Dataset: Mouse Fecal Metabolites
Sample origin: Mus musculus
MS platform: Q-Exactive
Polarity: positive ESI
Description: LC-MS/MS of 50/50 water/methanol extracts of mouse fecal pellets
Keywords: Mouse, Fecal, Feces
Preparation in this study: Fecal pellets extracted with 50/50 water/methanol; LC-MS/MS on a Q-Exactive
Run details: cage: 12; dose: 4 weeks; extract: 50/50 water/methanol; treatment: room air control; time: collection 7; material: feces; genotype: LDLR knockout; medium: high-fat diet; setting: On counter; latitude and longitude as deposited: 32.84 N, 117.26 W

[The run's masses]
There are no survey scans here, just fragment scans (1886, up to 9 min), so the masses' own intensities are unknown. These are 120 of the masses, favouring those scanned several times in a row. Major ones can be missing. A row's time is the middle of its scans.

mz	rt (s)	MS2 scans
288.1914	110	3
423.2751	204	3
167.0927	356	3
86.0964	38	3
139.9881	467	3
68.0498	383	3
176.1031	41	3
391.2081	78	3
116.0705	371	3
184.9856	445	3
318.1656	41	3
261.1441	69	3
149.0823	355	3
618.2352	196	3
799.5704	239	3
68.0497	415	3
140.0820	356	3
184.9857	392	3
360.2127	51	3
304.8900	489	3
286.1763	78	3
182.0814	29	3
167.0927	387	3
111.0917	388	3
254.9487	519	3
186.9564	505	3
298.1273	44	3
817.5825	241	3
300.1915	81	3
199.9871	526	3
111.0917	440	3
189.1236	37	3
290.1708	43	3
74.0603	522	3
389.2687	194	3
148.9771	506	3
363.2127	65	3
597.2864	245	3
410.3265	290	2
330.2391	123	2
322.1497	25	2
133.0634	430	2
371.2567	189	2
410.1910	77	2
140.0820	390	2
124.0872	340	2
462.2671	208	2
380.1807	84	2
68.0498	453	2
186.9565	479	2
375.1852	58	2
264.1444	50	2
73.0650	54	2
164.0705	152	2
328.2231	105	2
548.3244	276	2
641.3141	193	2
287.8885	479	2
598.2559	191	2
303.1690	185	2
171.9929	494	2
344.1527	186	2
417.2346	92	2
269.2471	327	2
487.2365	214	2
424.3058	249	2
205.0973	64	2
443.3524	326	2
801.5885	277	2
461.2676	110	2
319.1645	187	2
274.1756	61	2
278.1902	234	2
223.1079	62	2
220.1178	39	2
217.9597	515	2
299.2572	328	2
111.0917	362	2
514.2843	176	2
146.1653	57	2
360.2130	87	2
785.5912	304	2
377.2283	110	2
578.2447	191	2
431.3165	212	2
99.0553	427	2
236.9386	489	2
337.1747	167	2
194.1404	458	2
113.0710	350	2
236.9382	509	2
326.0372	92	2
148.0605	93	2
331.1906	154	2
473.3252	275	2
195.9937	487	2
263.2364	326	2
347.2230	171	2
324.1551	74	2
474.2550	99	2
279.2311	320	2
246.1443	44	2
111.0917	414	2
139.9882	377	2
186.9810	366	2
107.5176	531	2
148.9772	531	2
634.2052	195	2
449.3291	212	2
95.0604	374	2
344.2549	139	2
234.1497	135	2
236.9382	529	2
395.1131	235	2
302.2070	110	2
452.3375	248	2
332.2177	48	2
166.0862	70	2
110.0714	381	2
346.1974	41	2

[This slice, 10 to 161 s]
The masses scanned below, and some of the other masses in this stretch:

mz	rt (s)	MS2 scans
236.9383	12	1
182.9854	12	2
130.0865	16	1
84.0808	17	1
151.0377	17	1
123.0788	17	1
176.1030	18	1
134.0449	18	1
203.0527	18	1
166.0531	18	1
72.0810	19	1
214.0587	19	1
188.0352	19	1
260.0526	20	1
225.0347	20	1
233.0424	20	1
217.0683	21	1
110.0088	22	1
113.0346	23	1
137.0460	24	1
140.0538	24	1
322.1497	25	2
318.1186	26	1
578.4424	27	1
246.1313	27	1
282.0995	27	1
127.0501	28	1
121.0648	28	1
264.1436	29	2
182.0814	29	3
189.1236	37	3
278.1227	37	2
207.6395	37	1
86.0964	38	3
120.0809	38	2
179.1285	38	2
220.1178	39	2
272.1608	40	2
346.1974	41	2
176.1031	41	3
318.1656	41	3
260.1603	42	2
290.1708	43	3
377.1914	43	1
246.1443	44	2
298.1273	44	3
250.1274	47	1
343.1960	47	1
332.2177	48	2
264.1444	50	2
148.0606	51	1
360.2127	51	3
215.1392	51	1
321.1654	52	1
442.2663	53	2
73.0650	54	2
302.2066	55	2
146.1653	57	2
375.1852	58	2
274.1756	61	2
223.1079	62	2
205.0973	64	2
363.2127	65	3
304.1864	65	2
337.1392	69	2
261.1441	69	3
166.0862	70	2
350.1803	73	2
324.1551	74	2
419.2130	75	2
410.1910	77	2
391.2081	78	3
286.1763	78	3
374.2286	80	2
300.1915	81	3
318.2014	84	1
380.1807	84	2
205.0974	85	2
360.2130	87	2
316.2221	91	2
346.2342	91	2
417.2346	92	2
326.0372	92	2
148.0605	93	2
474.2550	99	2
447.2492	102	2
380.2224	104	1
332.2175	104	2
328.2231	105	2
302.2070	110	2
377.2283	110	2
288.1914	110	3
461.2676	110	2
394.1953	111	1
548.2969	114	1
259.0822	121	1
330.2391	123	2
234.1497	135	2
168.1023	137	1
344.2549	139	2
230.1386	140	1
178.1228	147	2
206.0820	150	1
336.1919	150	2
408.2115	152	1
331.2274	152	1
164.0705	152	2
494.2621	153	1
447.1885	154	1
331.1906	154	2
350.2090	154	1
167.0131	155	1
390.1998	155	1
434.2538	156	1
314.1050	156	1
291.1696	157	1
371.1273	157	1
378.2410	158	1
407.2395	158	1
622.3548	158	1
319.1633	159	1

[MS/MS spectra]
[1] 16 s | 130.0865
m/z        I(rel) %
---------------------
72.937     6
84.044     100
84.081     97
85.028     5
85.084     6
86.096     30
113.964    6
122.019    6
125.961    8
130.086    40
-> [M+H]+ of C6H11NO2; best candidate, uncertain: Pipecolic acid, O=C(O)C1CCCCN1. Estimated probability 0.66. Class: Carboxylic acids and derivatives.
Annotated peaks:
m/z 84.044 C4H6NO+ loss of C2H6O
m/z 84.081 C5H10N+ loss of CH2O2
m/z 85.028 C4H5O2+ loss of C2H7N
m/z 86.096 C5H12N+ loss of CO2
m/z 130.086 C6H12NO2+ precursor
Candidates for C6H11NO2 [M+H]+, with the chance of each:
Pipecolic acid, O=C(O)C1CCCCN1, p=0.66
something else, p=0.34

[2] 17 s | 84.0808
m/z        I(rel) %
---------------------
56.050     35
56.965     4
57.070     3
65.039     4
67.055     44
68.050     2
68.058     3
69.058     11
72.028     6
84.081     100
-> Likely formula C5H9N ([M+H]+, ion C5H10N+). Estimated probability 0.83.
Annotated peaks:
m/z 56.050 C3H6N+ loss of C2H4
m/z 57.070 C4H9+ loss of HCN
m/z 67.055 C5H7+ loss of NH3
m/z 68.050 C4H6N+ loss of CH4
m/z 84.081 C5H10N+ precursor

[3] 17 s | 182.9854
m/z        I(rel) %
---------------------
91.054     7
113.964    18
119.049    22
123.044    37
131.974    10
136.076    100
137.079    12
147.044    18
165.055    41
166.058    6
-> Likely iron adduct ion: FeC5H7N2O2+. A better scan would help confirm this. Estimated probability 0.76.

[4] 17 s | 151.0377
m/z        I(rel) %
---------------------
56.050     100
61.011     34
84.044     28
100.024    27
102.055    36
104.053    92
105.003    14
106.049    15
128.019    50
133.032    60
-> Low-mass fragments fit 102.055 C4H8NO2+.

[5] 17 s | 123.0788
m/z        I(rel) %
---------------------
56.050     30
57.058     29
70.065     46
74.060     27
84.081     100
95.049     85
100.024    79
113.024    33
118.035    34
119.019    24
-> Low-mass fragments fit 70.065 C4H8N+, 56.050 C3H6N+. Commonly read as 70.065 (proline immonium), though other structures fit.

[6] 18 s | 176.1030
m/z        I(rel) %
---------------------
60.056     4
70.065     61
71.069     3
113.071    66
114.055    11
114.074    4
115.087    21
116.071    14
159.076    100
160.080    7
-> Neutral formula C6H13N3O3 ([M+H]+); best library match Citrulline, SMILES NC(=O)NCCCC(N)C(=O)O. Class: Carboxylic acids and derivatives.
Annotated peaks:
m/z 70.065 C4H8N+
m/z 113.071 C5H9N2O+ loss of CH5NO2
m/z 114.055 C5H8NO2+ loss of CH6N2O
m/z 115.087 C5H11N2O+ loss of CH3NO2
m/z 116.071 C5H10NO2+ loss of CH4N2O
m/z 159.076 C6H11N2O3+ loss of NH3

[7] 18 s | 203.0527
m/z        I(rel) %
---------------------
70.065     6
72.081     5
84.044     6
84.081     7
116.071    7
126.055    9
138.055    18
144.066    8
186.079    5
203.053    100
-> Low-mass fragments fit 84.044 C4H6NO+. Commonly read as 84.044 (glutamate or glutamine fragment), though other structures fit.

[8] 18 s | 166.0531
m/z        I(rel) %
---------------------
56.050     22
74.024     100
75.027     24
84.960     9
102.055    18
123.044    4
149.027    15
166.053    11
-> Putatively Methionine sulfoxide (C5H11NO3S, [M+H]+): CS(=O)CCC(N)C(=O)O. Compound class: Carboxylic acids and derivatives.
Annotated peaks:
m/z 56.050 C3H6N+
m/z 74.024 C2H4NO2+ loss of C3H8OS
m/z 102.055 C4H8NO2+ loss of CH4OS
m/z 149.027 C5H9O3S+ loss of NH3
m/z 166.053 C5H12NO3S+ precursor

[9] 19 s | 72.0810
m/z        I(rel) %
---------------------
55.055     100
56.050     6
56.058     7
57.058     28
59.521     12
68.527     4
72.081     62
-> Best ion formula, uncertain: C4H10N+. Possibly formed in the source. Estimated probability 0.87.
Annotated peaks:
m/z 55.055 C4H7+ loss of NH3
m/z 56.050 C3H6N+ loss of CH4
m/z 72.081 C4H10N+ precursor

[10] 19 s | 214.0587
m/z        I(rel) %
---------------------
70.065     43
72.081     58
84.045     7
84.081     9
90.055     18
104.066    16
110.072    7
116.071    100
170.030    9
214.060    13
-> Comes out with scan 6, and the two masses fit one molecule, C6H13N3O3, as [M+H]+ there and [M+K]+ here. [M+K]+ of C6H13N3O3, probably Citrulline, NC(=O)NCCCC(N)C(=O)O. Estimated probability 0.83. Class: Carboxylic acids and derivatives.
Annotated peaks:
m/z 70.065 C4H8N+
m/z 72.081 C4H10N+
m/z 84.045 C4H6NO+
m/z 84.081 C5H10N+
m/z 90.055 C3H8NO2+
m/z 110.072 C5H8N3+
m/z 116.071 C5H10NO2+ loss of CH3KN2O
m/z 214.060 C6H13KN3O3+ precursor
Candidates for C6H13N3O3 [M+K]+, with the chance of each:
Citrulline, NC(=O)NCCCC(N)C(=O)O, p=0.83
something else, p=0.17

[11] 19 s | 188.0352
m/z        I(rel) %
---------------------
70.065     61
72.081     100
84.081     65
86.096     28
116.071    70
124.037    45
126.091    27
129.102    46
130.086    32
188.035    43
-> Appears at about the same time as scan 8, and together they fit one molecule, C5H11NO3S, as [M+H]+ there and [M+Na]+ here. [M+Na]+ of C5H11NO3S; best candidate, uncertain: Methionine sulfoxide, C[S+]([O-])CCC(N)C(=O)O. Estimated probability 0.59.
Annotated peaks:
m/z 70.065 C4H8N+
m/z 72.081 C4H10N+
m/z 84.081 C5H10N+
m/z 116.071 C5H10NO2+ loss of HNaOS
m/z 124.037 C4H7NNaO2+ loss of CH4OS
m/z 188.035 C5H11NNaO3S+ precursor
Candidates for C5H11NO3S [M+Na]+, with the chance of each:
Methionine sulfoxide, C[S+]([O-])CCC(N)C(=O)O, p=0.59
something else, p=0.41

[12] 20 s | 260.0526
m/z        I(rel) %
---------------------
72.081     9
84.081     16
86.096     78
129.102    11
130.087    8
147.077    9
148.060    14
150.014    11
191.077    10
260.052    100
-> Best ion formula, uncertain: C8H15KNO6+. This ion alone may not settle the call. Estimated probability 0.65.
Annotated peaks:
m/z 72.081 C4H10N+
m/z 84.081 C5H10N+
m/z 86.096 C5H12N+
m/z 130.087 C6H12NO2+
m/z 148.060 C5H10NO4+
m/z 260.052 C8H15KNO6+ precursor

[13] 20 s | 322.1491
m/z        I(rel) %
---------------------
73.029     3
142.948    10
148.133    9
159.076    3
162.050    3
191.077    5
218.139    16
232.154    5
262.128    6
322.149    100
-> Best ion formula, uncertain: C13H24NO8+. Estimated probability 0.75.
Annotated peaks:
m/z 73.029 C3H5O2+
m/z 148.133 C7H18NO2+
m/z 218.139 C10H20NO4+
m/z 232.154 C11H22NO4+ loss of C2H2O4
m/z 262.128 C11H20NO6+ loss of C2H4O2
m/z 322.149 C13H24NO8+ precursor

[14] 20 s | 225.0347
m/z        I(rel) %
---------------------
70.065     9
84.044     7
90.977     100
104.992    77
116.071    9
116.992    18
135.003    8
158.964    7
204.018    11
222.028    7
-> Low-mass fragments fit 84.044 C4H6NO+.

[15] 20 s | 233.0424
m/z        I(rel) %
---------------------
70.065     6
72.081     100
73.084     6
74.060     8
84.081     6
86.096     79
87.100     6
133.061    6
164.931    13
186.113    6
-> Low-mass fragments fit 84.081 C5H10N+, 74.060 C3H8NO+, 72.081 C4H10N+, 70.065 C4H8N+.

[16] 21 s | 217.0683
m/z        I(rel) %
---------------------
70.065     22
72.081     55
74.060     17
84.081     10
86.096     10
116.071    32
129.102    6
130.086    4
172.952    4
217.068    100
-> Low-mass fragments fit 74.060 C3H8NO+, 70.065 C4H8N+. Commonly read as 70.065 (proline immonium), though other structures fit.

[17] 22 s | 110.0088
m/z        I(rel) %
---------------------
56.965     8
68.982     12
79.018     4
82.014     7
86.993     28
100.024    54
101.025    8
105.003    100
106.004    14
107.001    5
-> Likely magnesium adduct ion: MgC3H4NO2+. Estimated probability 0.97.

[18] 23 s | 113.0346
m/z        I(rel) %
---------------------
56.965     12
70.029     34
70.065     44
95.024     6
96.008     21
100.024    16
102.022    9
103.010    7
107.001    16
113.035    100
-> The ion is C4H5N2O2+.

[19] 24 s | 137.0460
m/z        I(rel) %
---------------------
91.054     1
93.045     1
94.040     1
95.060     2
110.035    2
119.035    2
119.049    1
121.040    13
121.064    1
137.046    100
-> Likely formula C5H4N4O ([M+H]+, ion C5H5N4O+).

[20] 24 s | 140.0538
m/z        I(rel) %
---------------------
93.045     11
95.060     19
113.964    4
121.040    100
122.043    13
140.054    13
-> [M+H]+ of C6H6N2O2, probably Urocanic acid, O=C(O)C=Cc1cnc[nH]1. Estimated probability 0.74. Class: Azoles. The selected precursor is its M+1 isotope peak.

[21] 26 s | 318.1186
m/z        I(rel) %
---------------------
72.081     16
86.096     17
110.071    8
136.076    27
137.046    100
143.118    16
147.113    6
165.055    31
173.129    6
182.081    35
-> Low-mass fragments fit 147.113 C6H15N2O2+, 86.096 C5H12N+, 72.081 C4H10N+. Commonly read as 86.096 (leucine or isoleucine immonium), though other structures fit.

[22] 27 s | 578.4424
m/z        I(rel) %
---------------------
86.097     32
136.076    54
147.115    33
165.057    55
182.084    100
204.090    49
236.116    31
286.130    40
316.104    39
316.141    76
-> Low-mass fragments fit 86.097 C5H12N+. Commonly read as 86.097 (leucine or isoleucine immonium), though other structures fit.

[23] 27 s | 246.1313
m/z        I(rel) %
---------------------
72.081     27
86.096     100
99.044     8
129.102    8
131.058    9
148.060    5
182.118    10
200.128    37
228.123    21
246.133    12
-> Likely formula C11H19NO5 ([M+H]+, ion C11H20NO5+). Estimated probability 0.86. Class: Carboxylic acids and derivatives.
Annotated peaks:
m/z 72.081 C4H10N+
m/z 86.096 C5H12N+
m/z 99.044 C5H7O2+
m/z 148.060 C5H10NO4+ loss of C6H10O
m/z 182.118 C10H16NO2+ loss of CH2O2 + H2O
m/z 200.128 C10H18NO3+ loss of CH2O2
m/z 228.123 C11H18NO4+ loss of H2O
m/z 246.133 C11H20NO5+ precursor

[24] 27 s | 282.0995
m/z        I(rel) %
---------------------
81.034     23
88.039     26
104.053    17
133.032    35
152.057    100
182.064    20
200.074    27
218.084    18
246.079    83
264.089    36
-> Likely formula C10H19NO6S ([M+H]+, ion C10H20NO6S+). Estimated probability 0.90.
Annotated peaks:
m/z 81.034 C5H5O+
m/z 88.039 C3H6NO2+
m/z 104.053 C4H10NS+
m/z 133.032 C5H9O2S+
m/z 182.064 C9H12NOS+
m/z 200.074 C9H14NO2S+
m/z 218.084 C9H16NO3S+ loss of CH2O2 + H2O
m/z 246.079 C10H16NO4S+ loss of 2 H2O
m/z 264.089 C10H18NO5S+ loss of H2O
Candidates for C10H19NO6S [M+H]+, with the chance of each:
CSCCC(NC(=O)C(O)CC(O)CO)C(=O)O (in silico), p=0.08
CSCCC(NCC(=O)C(O)C(O)CO)C(=O)O, p=0.05
something else, p=0.87

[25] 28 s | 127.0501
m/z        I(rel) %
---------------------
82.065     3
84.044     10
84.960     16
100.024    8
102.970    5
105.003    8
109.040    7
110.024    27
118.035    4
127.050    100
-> [M+H]+ of C5H6N2O2, probably Thymine, Cc1cnc(O)nc1O.

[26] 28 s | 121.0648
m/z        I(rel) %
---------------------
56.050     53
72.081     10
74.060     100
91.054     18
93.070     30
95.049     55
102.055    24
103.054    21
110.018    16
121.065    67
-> Best ion formula, uncertain: C8H9O+.

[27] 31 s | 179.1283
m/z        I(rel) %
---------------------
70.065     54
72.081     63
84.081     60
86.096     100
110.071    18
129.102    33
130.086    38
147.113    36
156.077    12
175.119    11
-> Low-mass fragments fit 86.096 C5H12N+, 84.081 C5H10N+, 72.081 C4H10N+, 70.065 C4H8N+. Commonly read as 86.096 (leucine or isoleucine immonium), 84.081 (lysine or pipecolate immonium), 70.065 (proline immonium), though other structures fit. Formula candidates: C9H15N4+ 0.20.

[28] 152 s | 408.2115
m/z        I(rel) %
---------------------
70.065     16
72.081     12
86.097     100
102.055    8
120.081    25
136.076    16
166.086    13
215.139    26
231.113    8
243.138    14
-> [M+H]+ of C20H29N3O6; a weak lead is Ile-Glu-Phe, CCC(C)C(N)C(=O)NC(CCC(=O)O)C(=O)NC(Cc1ccccc1)C(=O)O or something close to it. Estimated probability 0.52.
Annotated peaks:
m/z 70.065 C4H8N+
m/z 72.081 C4H10N+
m/z 86.097 C5H12N+
m/z 102.055 C4H8NO2+
m/z 120.081 C8H10N+
m/z 136.076 C8H10NO+
m/z 166.086 C9H12NO2+
m/z 215.139 C10H19N2O3+
m/z 231.113 C13H15N2O2+
m/z 243.138 C16H19O2+
Candidates for C20H29N3O6 [M+H]+, with the chance of each:
Ile-Glu-Phe, CCC(C)C(N)C(=O)NC(CCC(=O)O)C(=O)NC(Cc1ccccc1)C(=O)O, p=0.34
Leu-Glu-Phe, CC(C)CC(N)C(=O)NC(CCC(=O)O)C(=O)NC(Cc1ccccc1)C(=O)O, p=0.09
Glu-Ile-Phe, CCC(C)C(NC(=O)C(N)CCC(=O)O)C(=O)NC(Cc1ccccc1)C(=O)O, p=0.04
something else, p=0.53

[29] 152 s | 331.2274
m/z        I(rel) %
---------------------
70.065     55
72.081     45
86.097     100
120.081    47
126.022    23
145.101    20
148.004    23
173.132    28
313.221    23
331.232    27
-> Low-mass fragments fit 145.101 C11H13+, 120.081 C8H10N+, 86.097 C5H12N+, 72.081 C4H10N+, 70.065 C4H8N+. Commonly read as 120.081 (phenylalanine immonium), 86.097 (leucine or isoleucine immonium), 70.065 (proline immonium), though other structures fit.

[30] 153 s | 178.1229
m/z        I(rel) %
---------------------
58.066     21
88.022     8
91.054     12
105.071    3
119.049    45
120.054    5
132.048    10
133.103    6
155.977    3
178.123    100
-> Likely formula C11H15NO ([M+H]+, ion C11H16NO+). A better scan would help confirm this. Estimated probability 0.90.
Annotated peaks:
m/z 58.066 C3H8N+
m/z 91.054 C7H7+ loss of C4H9NO
m/z 105.071 C8H9+ loss of C3H7NO
m/z 119.049 C8H7O+ loss of C3H9N
m/z 178.123 C11H16NO+ precursor

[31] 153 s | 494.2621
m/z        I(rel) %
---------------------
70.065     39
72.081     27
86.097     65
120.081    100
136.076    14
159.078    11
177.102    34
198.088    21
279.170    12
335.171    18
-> Best ion formula, uncertain: C23H36N5O7+. Estimated probability 0.69.
Annotated peaks:
m/z 70.065 C4H8N+
m/z 72.081 C4H10N+
m/z 86.097 C5H12N+
m/z 120.081 C8H10N+
m/z 136.076 C8H10NO+
m/z 159.078 C9H9N3+•
m/z 177.102 C10H13N2O+
m/z 198.088 C8H12N3O3+
m/z 279.170 C15H23N2O3+
m/z 335.171 C16H23N4O4+

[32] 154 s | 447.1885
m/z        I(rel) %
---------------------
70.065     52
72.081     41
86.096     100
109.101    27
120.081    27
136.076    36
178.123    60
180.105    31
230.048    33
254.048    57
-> Best ion formula, uncertain: C24H28N2NaO5+. This ion alone may not settle the call. Estimated probability 0.51.
Annotated peaks:
m/z 70.065 C4H8N+
m/z 72.081 C4H10N+
m/z 86.096 C5H12N+
m/z 109.101 C8H13+
m/z 120.081 C8H10N+
m/z 136.076 C8H10NO+
m/z 178.123 C11H16NO+

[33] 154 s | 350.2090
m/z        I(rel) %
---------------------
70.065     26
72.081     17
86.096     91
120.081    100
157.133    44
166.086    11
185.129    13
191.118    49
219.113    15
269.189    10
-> Likely formula C18H27N3O4 ([M+H]+, ion C18H28N3O4+). Estimated probability 0.98. Class: Polypeptides.
Annotated peaks:
m/z 70.065 C4H8N+
m/z 72.081 C4H10N+
m/z 86.096 C5H12N+
m/z 120.081 C8H10N+
m/z 157.133 C8H17N2O+
m/z 166.086 C9H12NO2+
m/z 185.129 C9H17N2O2+
m/z 191.118 C11H15N2O+
m/z 219.113 C12H15N2O2+
m/z 269.189 C17H23N3+•
Candidates for C18H27N3O4 [M+H]+, with the chance of each:
Ala-Ile-Phe, CCC(C)C(NC(=O)C(C)N)C(=O)NC(Cc1ccccc1)C(=O)O, p=0.08
Leu-Ala-Phe, CC(C)CC(N)C(=O)NC(C)C(=O)NC(Cc1ccccc1)C(=O)O, p=0.05
something else, p=0.87

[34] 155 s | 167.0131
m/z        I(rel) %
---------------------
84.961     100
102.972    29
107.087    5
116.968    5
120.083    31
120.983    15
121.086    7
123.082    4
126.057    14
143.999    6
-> Likely calcium adduct ion: CaC5H7N2O2+. A better scan would help confirm this. Estimated probability 0.84.

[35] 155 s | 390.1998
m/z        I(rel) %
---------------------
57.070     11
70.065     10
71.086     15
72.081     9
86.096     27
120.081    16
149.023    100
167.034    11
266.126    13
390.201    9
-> Low-mass fragments fit 120.081 C8H10N+, 86.096 C5H12N+, 72.081 C4H10N+, 71.086 C5H11+, 70.065 C4H8N+, 57.070 C4H9+. Commonly read as 120.081 (phenylalanine immonium), 86.096 (leucine or isoleucine immonium), though other structures fit.

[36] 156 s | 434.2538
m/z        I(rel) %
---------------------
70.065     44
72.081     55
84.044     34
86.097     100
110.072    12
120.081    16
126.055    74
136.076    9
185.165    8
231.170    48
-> Low-mass fragments fit 120.081 C8H10N+, 86.097 C5H12N+, 84.044 C4H6NO+, 72.081 C4H10N+, 70.065 C4H8N+. Commonly read as 120.081 (phenylalanine immonium), 86.097 (leucine or isoleucine immonium), 84.044 (glutamate or glutamine fragment), though other structures fit.

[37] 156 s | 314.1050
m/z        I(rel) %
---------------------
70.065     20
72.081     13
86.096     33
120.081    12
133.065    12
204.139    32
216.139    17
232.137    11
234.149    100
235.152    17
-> Precursor loses SO3 to 234.149. Low-mass fragments fit 120.081 C8H10N+, 86.096 C5H12N+, 72.081 C4H10N+, 70.065 C4H8N+. Commonly read as 86.096 (leucine or isoleucine immonium), 70.065 (proline immonium), though other structures fit. Formula candidates: C14H20NO5S+ 0.32.

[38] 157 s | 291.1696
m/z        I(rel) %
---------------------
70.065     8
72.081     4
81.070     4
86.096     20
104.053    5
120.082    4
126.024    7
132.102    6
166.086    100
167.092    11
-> Low-mass fragments fit 132.102 C6H14NO2+, 86.096 C5H12N+, 70.065 C4H8N+. Commonly read as 86.096 (leucine or isoleucine immonium), though other structures fit. Formula candidates: C16H23N2O3+ 0.35.

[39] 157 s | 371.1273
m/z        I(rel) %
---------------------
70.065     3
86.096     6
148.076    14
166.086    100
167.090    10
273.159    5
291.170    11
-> Precursor loses SO3 to 291.170. Low-mass fragments fit 86.096 C5H12N+. Formula candidates: C16H23N2O6S+ 0.37.

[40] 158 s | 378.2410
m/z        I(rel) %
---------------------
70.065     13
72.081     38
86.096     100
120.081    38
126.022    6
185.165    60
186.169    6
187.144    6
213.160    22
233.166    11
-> Likely formula C20H31N3O4 ([M+H]+, ion C20H32N3O4+). Estimated probability 0.97. Class: Polypeptides.
Annotated peaks:
m/z 70.065 C4H8N+
m/z 72.081 C4H10N+
m/z 86.096 C5H12N+
m/z 120.081 C8H10N+
m/z 185.165 C10H21N2O+
m/z 187.144 C9H19N2O2+
m/z 213.160 C11H21N2O2+
m/z 233.166 C14H21N2O+
Candidates for C20H31N3O4 [M+H]+, with the chance of each:
Val-Leu-Phe, CC(C)CC(NC(=O)C(N)C(C)C)C(=O)NC(Cc1ccccc1)C(=O)O, p=0.19
Val-Ile-Phe, CCC(C)C(NC(=O)C(N)C(C)C)C(=O)NC(Cc1ccccc1)C(=O)O, p=0.08
something else, p=0.73

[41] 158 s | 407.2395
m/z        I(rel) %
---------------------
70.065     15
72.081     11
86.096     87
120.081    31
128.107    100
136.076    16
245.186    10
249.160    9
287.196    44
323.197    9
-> Precursor loses C6H10O5 to 245.186. Low-mass fragments fit 120.081 C8H10N+, 86.096 C5H12N+, 72.081 C4H10N+, 70.065 C4H8N+. Commonly read as 120.081 (phenylalanine immonium), 86.096 (leucine or isoleucine immonium), though other structures fit. Formula candidates: C18H35N2O8+ 0.16.

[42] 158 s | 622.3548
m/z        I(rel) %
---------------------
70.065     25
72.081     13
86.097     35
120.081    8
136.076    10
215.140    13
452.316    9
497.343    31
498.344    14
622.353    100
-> Low-mass fragments fit 136.076 C8H10NO+, 120.081 C8H10N+, 86.097 C5H12N+, 72.081 C4H10N+, 70.065 C4H8N+. Commonly read as 136.076 (tyrosine immonium), 120.081 (phenylalanine immonium), 86.097 (leucine or isoleucine immonium), though other structures fit.

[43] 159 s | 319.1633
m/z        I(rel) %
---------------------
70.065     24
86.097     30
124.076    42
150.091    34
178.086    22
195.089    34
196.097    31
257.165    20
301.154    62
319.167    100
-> Best ion formula, uncertain: C17H23N2O4+. A better scan would help confirm this. Estimated probability 0.82.
Annotated peaks:
m/z 70.065 C4H8N+
m/z 86.097 C5H12N+
m/z 124.076 C7H10NO+
m/z 150.091 C9H12NO+
m/z 178.086 C10H12NO2+
m/z 195.089 C10H13NO3+•
m/z 196.097 C10H14NO3+
m/z 257.165 C16H21N2O+ loss of CH2O3
m/z 301.154 C17H21N2O3+ loss of H2O
m/z 319.167 C17H23N2O4+ precursor

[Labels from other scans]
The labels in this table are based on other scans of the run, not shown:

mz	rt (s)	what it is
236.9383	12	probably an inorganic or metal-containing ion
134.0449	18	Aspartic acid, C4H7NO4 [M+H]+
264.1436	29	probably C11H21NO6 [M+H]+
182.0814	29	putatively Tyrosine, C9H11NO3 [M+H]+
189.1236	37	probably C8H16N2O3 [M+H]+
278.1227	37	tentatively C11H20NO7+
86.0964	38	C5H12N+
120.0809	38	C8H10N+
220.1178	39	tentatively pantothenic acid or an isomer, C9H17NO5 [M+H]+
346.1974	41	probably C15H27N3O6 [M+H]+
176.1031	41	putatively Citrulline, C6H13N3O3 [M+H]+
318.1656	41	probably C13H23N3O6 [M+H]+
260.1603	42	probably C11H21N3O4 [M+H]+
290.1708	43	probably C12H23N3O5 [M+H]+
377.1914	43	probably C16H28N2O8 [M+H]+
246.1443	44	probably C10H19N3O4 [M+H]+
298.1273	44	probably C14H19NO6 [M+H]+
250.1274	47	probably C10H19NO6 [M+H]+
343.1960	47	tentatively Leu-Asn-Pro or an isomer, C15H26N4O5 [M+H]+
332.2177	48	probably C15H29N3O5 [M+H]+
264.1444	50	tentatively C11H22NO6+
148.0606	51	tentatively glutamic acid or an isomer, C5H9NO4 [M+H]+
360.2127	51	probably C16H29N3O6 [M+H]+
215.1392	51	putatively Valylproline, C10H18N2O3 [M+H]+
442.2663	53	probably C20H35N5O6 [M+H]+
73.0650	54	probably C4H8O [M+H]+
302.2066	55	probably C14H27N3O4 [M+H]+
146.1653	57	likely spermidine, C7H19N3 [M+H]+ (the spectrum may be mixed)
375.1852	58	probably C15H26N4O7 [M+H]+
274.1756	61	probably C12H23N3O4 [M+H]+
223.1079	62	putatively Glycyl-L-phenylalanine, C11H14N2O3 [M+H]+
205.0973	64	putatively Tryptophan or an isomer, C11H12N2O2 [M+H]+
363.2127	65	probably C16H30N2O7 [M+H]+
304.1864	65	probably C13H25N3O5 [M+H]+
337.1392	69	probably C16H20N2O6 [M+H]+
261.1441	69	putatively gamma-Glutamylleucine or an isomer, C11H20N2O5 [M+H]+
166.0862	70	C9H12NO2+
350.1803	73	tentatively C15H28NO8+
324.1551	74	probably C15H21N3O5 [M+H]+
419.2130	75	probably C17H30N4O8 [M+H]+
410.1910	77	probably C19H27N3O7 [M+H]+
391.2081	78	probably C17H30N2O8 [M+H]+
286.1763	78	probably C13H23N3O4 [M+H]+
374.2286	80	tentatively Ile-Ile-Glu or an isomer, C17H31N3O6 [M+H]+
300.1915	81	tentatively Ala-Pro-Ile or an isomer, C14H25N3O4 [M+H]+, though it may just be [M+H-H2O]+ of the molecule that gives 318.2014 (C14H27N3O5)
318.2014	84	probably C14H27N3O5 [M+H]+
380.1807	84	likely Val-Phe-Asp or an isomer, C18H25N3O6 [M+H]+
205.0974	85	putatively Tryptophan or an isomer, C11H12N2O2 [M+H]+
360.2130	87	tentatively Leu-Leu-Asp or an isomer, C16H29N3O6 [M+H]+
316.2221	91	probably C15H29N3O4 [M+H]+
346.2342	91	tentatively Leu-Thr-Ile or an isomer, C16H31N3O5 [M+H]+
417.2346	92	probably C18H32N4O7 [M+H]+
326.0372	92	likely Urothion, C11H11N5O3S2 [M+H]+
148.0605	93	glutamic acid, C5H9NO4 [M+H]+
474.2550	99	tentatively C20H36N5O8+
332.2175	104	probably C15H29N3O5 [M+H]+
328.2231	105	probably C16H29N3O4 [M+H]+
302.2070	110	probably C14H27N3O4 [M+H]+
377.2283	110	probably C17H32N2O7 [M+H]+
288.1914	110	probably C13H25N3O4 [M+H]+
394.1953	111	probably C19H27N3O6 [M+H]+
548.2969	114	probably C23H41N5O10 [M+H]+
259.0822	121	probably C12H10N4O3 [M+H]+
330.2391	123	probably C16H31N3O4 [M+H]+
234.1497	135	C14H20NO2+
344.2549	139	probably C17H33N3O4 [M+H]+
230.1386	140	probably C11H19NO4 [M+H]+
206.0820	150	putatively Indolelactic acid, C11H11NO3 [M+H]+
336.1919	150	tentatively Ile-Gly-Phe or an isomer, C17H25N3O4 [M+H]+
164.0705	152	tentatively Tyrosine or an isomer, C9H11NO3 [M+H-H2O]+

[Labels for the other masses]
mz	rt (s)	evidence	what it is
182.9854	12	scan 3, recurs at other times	probably an iron adduct ion (perhaps background, or a peak's tail)
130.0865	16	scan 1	tentatively Pipecolic acid, C6H11NO2 [M+H]+
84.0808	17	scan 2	probably C5H9N [M+H]+
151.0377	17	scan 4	not assigned
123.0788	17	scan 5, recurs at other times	not assigned (perhaps background, or a peak's tail)
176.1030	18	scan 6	putatively Citrulline, C6H13N3O3 [M+H]+
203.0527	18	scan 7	not assigned
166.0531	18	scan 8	putatively Methionine sulfoxide, C5H11NO3S [M+H]+
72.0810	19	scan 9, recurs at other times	tentatively C4H10N+ (perhaps background, or a peak's tail)
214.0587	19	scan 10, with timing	probably [M+K]+ of the molecule that gives 176.1030 (putatively Citrulline)
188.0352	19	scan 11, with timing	probably [M+Na]+ of the molecule that gives 166.0531 (putatively Methionine sulfoxide)
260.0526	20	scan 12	tentatively C8H15KNO6+
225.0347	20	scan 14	not assigned
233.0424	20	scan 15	not assigned
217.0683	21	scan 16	not assigned
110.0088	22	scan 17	probably a magnesium adduct ion
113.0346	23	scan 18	probably C4H5N2O2+
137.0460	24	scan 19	probably C5H4N4O [M+H]+
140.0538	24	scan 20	perhaps an isotope peak of C6H7N2O2+
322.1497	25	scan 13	tentatively C13H24NO8+
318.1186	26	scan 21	not assigned
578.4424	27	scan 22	not assigned
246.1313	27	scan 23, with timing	probably [M+H-H2O]+ of the molecule that gives 264.1436 (C11H21NO6)
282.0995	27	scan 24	probably C10H19NO6S [M+H]+
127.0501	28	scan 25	likely Thymine, C5H6N2O2 [M+H]+
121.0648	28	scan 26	tentatively C8H9O+
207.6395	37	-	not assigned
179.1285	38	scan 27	not assigned
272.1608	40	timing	probably [M+H-H2O]+ of the molecule that gives 290.1708 (C12H23N3O5)
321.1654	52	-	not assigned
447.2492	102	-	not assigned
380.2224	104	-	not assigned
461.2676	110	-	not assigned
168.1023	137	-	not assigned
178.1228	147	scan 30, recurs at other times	probably C11H15NO [M+H]+ (perhaps background, or a peak's tail)
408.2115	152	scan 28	tentatively Ile-Glu-Phe or an isomer, C20H29N3O6 [M+H]+
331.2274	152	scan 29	not assigned
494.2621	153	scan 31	tentatively C23H36N5O7+
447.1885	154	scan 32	tentatively C24H28N2NaO5+
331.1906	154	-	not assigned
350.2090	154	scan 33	probably C18H27N3O4 [M+H]+
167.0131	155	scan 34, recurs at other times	probably a calcium adduct ion (perhaps background, or a peak's tail)
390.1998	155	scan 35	not assigned
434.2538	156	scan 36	not assigned
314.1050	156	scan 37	not assigned
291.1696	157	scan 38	not assigned
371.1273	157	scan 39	not assigned
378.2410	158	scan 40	probably C20H31N3O4 [M+H]+
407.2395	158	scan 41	not assigned
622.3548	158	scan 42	not assigned
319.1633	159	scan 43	tentatively C17H23N2O4+

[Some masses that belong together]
- At 18 s, 2 masses probably come from one molecule, putatively Citrulline (C6H13N3O3): 176.1030 [M+H]+ and 214.0587 [M+K]+.
- At 18 s, 2 masses probably come from one molecule, putatively Methionine sulfoxide (C5H11NO3S): 166.0531 [M+H]+ and 188.0352 [M+Na]+.
- At 29 s, 2 masses probably come from one molecule, C11H21NO6: 264.1436 [M+H]+ and 246.1313 [M+H-H2O]+.
- At 43 s, 2 masses probably come from one molecule, C12H23N3O5: 290.1708 [M+H]+ and 272.1608 [M+H-H2O]+.